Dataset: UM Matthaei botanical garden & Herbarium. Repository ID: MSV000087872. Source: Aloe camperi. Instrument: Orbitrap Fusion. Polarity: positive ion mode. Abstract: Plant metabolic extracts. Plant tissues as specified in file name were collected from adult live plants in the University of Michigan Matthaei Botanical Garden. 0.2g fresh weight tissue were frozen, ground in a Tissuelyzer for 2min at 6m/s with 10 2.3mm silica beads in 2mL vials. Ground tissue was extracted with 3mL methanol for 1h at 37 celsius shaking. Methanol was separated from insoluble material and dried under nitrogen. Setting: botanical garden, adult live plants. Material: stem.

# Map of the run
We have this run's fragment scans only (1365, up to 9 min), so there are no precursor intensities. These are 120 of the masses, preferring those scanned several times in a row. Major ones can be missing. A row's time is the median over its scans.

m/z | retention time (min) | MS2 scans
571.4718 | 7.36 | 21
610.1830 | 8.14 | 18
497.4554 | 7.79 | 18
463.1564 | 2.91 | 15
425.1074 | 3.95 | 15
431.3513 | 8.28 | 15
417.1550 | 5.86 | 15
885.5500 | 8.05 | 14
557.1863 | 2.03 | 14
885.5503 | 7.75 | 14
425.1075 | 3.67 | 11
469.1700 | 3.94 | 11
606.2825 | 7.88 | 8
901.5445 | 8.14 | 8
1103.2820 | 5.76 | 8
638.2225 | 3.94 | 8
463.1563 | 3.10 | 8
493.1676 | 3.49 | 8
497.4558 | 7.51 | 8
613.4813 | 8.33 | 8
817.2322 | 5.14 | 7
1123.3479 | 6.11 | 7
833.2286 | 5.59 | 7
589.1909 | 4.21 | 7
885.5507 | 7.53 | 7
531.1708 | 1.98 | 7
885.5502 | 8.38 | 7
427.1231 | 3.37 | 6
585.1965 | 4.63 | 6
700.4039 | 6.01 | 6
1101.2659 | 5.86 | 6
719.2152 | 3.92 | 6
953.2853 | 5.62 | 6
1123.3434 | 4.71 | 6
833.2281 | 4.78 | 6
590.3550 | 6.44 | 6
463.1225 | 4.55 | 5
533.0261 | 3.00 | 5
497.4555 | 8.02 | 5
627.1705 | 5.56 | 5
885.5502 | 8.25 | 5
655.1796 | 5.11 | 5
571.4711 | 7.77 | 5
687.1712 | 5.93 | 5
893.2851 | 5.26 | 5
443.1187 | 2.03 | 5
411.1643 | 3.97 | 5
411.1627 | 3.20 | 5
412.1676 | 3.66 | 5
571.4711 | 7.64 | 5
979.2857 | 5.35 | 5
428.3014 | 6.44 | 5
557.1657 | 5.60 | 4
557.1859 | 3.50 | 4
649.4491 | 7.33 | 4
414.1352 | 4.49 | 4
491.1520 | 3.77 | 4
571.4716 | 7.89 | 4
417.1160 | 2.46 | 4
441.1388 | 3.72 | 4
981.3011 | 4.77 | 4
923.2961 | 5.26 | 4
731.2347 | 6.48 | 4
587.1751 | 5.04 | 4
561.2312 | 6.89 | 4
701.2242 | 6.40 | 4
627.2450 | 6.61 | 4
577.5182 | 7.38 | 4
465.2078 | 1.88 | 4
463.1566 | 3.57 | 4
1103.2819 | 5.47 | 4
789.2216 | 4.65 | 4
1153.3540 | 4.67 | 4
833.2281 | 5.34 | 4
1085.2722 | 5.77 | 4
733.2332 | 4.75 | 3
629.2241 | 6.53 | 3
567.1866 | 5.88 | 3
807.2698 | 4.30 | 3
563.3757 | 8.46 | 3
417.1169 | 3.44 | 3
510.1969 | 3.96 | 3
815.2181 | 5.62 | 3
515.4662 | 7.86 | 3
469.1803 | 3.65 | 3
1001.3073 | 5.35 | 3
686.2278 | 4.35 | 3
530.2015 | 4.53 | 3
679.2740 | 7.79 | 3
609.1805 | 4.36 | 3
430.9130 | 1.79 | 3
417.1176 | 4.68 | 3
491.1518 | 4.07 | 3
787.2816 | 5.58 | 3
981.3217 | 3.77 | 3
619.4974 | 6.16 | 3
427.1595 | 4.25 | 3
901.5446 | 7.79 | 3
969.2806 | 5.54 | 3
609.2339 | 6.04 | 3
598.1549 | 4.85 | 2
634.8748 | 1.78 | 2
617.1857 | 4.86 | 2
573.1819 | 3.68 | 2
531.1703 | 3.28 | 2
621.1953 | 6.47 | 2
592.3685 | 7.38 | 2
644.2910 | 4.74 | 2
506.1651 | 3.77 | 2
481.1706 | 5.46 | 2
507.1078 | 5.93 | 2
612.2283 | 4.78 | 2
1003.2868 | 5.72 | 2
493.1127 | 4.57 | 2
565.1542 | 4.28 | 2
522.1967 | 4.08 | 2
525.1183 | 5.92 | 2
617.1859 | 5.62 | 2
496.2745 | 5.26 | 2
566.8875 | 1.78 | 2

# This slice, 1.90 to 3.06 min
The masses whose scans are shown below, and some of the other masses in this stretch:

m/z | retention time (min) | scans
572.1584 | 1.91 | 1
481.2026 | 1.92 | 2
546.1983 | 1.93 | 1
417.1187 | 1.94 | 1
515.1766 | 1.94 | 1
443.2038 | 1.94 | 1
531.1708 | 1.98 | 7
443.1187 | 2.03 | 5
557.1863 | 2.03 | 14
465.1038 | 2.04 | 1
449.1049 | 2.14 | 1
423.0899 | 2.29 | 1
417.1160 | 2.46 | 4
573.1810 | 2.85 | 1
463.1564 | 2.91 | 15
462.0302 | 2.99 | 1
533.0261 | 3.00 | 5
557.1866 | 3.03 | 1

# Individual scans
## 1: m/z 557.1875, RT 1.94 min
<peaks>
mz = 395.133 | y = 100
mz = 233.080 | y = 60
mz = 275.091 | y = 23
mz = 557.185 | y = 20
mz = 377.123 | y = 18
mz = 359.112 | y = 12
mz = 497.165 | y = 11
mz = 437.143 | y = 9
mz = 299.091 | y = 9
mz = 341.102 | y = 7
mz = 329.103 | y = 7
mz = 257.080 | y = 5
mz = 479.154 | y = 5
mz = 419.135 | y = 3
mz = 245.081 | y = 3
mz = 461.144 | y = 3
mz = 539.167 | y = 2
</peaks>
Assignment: Ion C25H33O14+, likely [M+H]+ of C25H32O14; structure open. Estimated probability 0.98.
Peak formulas, by exact mass:
- 557.185 = C25H33O14+ precursor
- 497.165 = C23H29O12+ (loss of C2H4O2)
- 479.154 = C23H27O11+ (loss of C2H6O3)
- 437.143 = C21H25O10+ (loss of C4H8O4)
- 395.133 = C19H23O9+ (loss of C6H10O5)
- 377.123 = C19H21O8+ (loss of C6H12O6)
- 359.112 = C19H19O7+ (loss of C6H14O7)
- 329.103 = C18H17O6+
- 299.091 = C17H15O5+
- 275.091 = C15H15O5+
- 257.080 = C15H13O4+
- 233.080 = C13H13O4+

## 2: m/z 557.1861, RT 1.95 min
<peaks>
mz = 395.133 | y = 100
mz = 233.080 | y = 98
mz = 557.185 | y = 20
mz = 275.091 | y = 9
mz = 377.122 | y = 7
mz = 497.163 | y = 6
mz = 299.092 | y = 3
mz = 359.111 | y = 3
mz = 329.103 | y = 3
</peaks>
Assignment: Ion C25H33O14+, likely [M+H]+ of C25H32O14; structure open. Estimated probability 0.94. Likely class: Organooxygen compounds.
Peak formulas, by exact mass:
- 557.185 = C25H33O14+ precursor
- 497.163 = C23H29O12+ (loss of C2H4O2)
- 395.133 = C19H23O9+ (loss of C6H10O5)
- 377.122 = C19H21O8+ (loss of C6H12O6)
- 275.091 = C15H15O5+
- 233.080 = C13H13O4+
Ranked candidates for C25H32O14 [M+H]+:
- CC(=O)c1c(C)cc2cc(O)cc(OC3OC(COC4OC(CO)C(O)C(O)C4O)C(O)C(O)C3O)c2c1O (in silico): 0.09
- CC(=O)c1c(C)cc2cc(OC3OC(CO)C(O)C(O)C3O)cc(OC3OC(CO)C(O)C(O)C3O)c2c1O: 0.08
- other: 0.83

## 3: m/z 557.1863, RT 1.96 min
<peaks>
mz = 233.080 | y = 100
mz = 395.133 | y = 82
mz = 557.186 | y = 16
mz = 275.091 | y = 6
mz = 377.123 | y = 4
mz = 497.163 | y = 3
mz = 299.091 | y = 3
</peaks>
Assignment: Ion C25H33O14+, likely [M+H]+ of C25H32O14; structure open. Estimated probability 0.99.
Peak formulas, by exact mass:
- 557.186 = C25H33O14+ precursor
- 395.133 = C19H23O9+ (loss of C6H10O5)
- 275.091 = C15H15O5+
- 233.080 = C13H13O4+

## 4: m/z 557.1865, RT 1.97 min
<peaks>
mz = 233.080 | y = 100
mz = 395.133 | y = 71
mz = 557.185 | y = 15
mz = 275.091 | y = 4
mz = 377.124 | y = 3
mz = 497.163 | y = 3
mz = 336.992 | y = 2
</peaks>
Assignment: Ion C25H33O14+, likely [M+H]+ of C25H32O14; structure open. Estimated probability 0.99.
Peak formulas, by exact mass:
- 557.185 = C25H33O14+ precursor
- 395.133 = C19H23O9+ (loss of C6H10O5)
- 233.080 = C13H13O4+

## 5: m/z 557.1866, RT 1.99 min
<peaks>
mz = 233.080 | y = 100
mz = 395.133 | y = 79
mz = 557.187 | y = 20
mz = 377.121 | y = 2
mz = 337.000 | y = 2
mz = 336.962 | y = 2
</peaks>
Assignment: Ion C25H33O14+, likely [M+H]+ of C25H32O14; structure open. Estimated probability 0.99.
Peak formulas, by exact mass:
- 557.187 = C25H33O14+ precursor
- 395.133 = C19H23O9+ (loss of C6H10O5)
- 233.080 = C13H13O4+

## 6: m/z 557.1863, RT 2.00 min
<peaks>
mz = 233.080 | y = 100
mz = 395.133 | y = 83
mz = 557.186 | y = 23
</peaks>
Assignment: Ion C25H33O14+, likely [M+H]+ of C25H32O14; structure open. Estimated probability 0.99.
Peak formulas, by exact mass:
- 557.186 = C25H33O14+ precursor
- 395.133 = C19H23O9+ (loss of C6H10O5)
- 233.080 = C13H13O4+

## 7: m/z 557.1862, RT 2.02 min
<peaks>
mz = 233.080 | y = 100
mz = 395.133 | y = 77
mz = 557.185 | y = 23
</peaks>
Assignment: Ion C25H33O14+, likely [M+H]+ of C25H32O14; structure open. Estimated probability 0.99.
Peak formulas, by exact mass:
- 557.185 = C25H33O14+ precursor
- 395.133 = C19H23O9+ (loss of C6H10O5)
- 233.080 = C13H13O4+

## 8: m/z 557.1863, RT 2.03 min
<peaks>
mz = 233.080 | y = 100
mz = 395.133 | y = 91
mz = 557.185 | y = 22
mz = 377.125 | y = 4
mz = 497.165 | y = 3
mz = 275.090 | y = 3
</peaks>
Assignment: Ion C25H33O14+, likely [M+H]+ of C25H32O14; structure open. Estimated probability 0.99.
Peak formulas, by exact mass:
- 557.185 = C25H33O14+ precursor
- 395.133 = C19H23O9+ (loss of C6H10O5)
- 233.080 = C13H13O4+

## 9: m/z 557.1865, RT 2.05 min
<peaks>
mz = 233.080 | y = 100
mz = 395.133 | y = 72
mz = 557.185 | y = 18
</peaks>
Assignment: Ion C25H33O14+, likely [M+H]+ of C25H32O14; structure open. Estimated probability 0.99.
Peak formulas, by exact mass:
- 557.185 = C25H33O14+ precursor
- 395.133 = C19H23O9+ (loss of C6H10O5)
- 233.080 = C13H13O4+

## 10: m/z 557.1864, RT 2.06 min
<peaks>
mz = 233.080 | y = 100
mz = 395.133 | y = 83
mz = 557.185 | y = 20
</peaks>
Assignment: Composition C25H33O14+; not identified further. Estimated probability 0.93.
Peak formulas, by exact mass:
- 557.185 = C25H33O14+ precursor
- 395.133 = C19H23O9+ (loss of C6H10O5)
- 233.080 = C13H13O4+

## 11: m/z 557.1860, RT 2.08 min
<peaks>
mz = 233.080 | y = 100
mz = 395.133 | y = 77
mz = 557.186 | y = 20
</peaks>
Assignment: Ion C25H33O14+, likely [M+H]+ of C25H32O14; structure open. Estimated probability 0.99.
Peak formulas, by exact mass:
- 557.186 = C25H33O14+ precursor
- 395.133 = C19H23O9+ (loss of C6H10O5)
- 233.080 = C13H13O4+

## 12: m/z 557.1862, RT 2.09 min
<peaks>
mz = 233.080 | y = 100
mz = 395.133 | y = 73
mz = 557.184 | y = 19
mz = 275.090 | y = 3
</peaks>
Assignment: Ion C25H33O14+, likely [M+H]+ of C25H32O14; structure open. Estimated probability 0.99.
Peak formulas, by exact mass:
- 557.184 = C25H33O14+ precursor
- 395.133 = C19H23O9+ (loss of C6H10O5)
- 233.080 = C13H13O4+

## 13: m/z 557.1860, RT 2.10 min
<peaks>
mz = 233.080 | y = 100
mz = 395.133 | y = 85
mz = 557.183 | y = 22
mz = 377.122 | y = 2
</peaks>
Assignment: Ion C25H33O14+, likely [M+H]+ of C25H32O14; structure open. Estimated probability 0.99.
Peak formulas, by exact mass:
- 557.183 = C25H33O14+ precursor
- 395.133 = C19H23O9+ (loss of C6H10O5)
- 233.080 = C13H13O4+

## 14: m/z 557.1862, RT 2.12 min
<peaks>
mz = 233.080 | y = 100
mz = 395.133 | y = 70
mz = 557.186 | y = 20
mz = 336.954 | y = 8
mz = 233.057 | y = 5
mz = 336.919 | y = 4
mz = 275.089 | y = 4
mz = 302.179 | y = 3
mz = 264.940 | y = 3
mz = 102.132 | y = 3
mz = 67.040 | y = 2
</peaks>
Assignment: Ion C25H33O14+, likely [M+H]+ of C25H32O14; structure open. Estimated probability 0.98.
Peak formulas, by exact mass:
- 557.186 = C25H33O14+ precursor
- 395.133 = C19H23O9+ (loss of C6H10O5)
- 233.080 = C13H13O4+

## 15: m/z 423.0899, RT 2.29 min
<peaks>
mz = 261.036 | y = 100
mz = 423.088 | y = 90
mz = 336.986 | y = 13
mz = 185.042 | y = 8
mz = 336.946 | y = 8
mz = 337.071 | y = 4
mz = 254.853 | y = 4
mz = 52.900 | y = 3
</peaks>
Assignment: Ion formula probably C17H20NaO11+. Estimated probability 0.51.
Peak formulas, by exact mass:
- 423.088 = C17H20NaO11+ precursor
- 261.036 = C11H10NaO6+ (loss of C6H10O5)
- 185.042 = C6H10NaO5+
Ranked candidates for C17H20O11 [M+Na]+:
- COc1c(O)c(OC)c2oc(=O)ccc2c1OC1OC(CO)C(O)C(O)C1O: 0.14
- other: 0.86

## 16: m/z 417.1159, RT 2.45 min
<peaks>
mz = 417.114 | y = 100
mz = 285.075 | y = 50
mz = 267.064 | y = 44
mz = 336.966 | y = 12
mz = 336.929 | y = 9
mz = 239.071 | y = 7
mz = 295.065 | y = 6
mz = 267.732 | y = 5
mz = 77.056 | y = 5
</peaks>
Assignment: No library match. Ranked ion formulas (unconfirmed): C21H21O9+ 0.13. Losses from the precursor: C5H8O4 to 285.075.

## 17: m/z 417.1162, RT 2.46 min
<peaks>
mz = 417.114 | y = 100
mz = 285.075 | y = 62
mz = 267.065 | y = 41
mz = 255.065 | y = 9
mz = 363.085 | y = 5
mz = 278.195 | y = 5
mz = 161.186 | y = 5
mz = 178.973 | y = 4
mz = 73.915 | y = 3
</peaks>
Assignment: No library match. Ranked ion formulas (unconfirmed): C19H22NaO9+ 0.24. Losses from the precursor: C5H8O4 to 285.075, C6H10O5 to 255.065.

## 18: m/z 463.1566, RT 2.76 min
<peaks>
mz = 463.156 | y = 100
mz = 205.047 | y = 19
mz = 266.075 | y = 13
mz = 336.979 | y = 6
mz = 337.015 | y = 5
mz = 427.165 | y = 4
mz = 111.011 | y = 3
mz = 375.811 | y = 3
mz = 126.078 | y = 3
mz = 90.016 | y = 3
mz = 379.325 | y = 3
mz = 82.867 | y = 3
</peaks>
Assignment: Composition C21H28NaO10+; not identified further. This scan alone may not settle the call.

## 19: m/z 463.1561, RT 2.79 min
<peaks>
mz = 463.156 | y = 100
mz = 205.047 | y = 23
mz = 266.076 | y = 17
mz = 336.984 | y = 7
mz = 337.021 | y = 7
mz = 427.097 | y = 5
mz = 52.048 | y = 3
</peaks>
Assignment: [M+Na]+ of C21H28O10; best candidate, uncertain: COc1cc(C(O)C(CO)Oc2c(OC)cc(C(O)C(O)CO)cc2OC)ccc1O. This scan alone may not settle the call. Estimated probability 0.53.
Peak formulas, by exact mass:
- 463.156 = C21H28NaO10+ precursor
- 266.076 = C11H15NaO6+•
- 205.047 = C9H10NaO4+
Ranked candidates for C21H28O10 [M+Na]+:
- COc1cc(C(O)C(CO)Oc2c(OC)cc(C(O)C(O)CO)cc2OC)ccc1O: 0.53
- other: 0.47

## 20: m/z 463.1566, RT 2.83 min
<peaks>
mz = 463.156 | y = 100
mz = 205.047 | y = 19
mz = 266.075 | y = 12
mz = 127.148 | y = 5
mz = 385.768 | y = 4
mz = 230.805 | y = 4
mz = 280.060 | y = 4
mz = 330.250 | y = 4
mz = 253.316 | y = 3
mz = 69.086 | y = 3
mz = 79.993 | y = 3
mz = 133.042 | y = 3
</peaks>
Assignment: [M+Na]+ of C21H28O10; best candidate, uncertain: COc1cc(C(O)C(CO)Oc2c(OC)cc(C(O)C(O)CO)cc2OC)ccc1O. This scan alone may not settle the call. Estimated probability 0.55.
Peak formulas, by exact mass:
- 463.156 = C21H28NaO10+ precursor
- 266.075 = C11H15NaO6+•
- 205.047 = C9H10NaO4+
- 127.148 = C9H19+
Ranked candidates for C21H28O10 [M+Na]+:
- COc1cc(C(O)C(CO)Oc2c(OC)cc(C(O)C(O)CO)cc2OC)ccc1O: 0.55
- other: 0.45

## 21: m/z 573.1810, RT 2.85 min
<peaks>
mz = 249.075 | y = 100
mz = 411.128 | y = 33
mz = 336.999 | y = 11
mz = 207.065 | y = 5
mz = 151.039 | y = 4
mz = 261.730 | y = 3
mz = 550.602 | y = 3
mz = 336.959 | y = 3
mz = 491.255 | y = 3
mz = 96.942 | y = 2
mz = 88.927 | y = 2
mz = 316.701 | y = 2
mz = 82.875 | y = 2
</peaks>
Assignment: Ion C25H33O15+, likely [M+H]+ of C25H32O15; structure open. Estimated probability 0.85.
Peak formulas, by exact mass:
- 411.128 = C19H23O10+ (loss of C6H10O5)
- 249.075 = C13H13O5+
- 207.065 = C11H11O4+
- 151.039 = C8H7O3+
Ranked candidates for C25H32O15 [M+H]+:
- COc1cc(-c2c(C)cc(OC3OC(CO)C(O)C(O)C3O)cc2OC2OC(CO)C(O)C(O)C2O)oc(=O)c1: 0.13
- other: 0.87

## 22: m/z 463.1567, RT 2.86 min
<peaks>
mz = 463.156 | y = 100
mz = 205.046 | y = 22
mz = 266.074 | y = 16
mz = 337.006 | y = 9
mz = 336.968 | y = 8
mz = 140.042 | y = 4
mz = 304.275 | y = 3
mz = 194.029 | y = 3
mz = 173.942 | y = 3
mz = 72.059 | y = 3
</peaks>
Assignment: Composition C21H28NaO10+; not identified further. This scan alone may not settle the call.

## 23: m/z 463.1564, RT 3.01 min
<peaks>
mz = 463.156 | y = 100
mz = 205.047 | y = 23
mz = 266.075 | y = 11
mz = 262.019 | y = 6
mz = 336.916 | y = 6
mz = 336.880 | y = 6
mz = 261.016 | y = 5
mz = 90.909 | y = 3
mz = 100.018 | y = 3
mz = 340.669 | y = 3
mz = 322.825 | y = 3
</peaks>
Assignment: Composition C21H28NaO10+; not identified further. This scan alone may not settle the call.

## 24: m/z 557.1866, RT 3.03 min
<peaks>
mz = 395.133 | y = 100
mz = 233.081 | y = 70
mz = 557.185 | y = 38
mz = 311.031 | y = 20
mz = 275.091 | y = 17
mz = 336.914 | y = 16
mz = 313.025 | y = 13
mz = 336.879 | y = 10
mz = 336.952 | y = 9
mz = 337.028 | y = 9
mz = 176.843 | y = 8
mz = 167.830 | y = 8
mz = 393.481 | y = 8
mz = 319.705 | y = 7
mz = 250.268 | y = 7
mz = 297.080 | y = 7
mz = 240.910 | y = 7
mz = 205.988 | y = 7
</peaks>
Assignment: Tentatively COc1cc(C=CCOC2OC(CO)C(O)C(O)C2O)cc(OC)c1OC1OC(CO)C(O)C(O)C1O or a related isomer (C23H34O14, [M+Na]+). This scan alone may not settle the call. Estimated probability 0.51.
Peak formulas, by exact mass:
- 557.185 = C23H34NaO14+ precursor
- 395.133 = C17H24NaO9+ (loss of C6H10O5)
- 297.080 = C8H18NaO10+
- 233.081 = C13H13O4+

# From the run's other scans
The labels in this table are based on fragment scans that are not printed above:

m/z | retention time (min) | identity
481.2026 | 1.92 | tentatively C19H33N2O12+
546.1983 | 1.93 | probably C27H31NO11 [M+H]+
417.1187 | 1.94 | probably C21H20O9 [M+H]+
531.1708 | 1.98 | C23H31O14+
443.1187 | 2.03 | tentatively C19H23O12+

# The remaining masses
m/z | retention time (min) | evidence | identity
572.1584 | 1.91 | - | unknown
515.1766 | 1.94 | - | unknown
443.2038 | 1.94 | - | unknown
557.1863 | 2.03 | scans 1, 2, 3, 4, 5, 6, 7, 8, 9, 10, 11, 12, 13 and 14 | probably C25H32O14 [M+H]+
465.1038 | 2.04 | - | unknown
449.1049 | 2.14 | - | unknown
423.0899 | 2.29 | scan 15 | tentatively C17H20NaO11+
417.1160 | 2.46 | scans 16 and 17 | unknown
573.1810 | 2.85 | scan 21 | probably C25H32O15 [M+H]+
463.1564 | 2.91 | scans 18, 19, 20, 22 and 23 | tentatively COc1cc(C(O)C(CO)Oc2c(OC)cc(C(O)C(O)CO)cc2OC)ccc1O, C21H28O10 [M+Na]+
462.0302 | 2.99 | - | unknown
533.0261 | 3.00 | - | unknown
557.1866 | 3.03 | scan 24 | tentatively COc1cc(C=CCOC2OC(CO)C(O)C(O)C2O)cc(OC)c1OC1OC(CO)C(O)C(O)C1O or an isomer, C23H34O14 [M+Na]+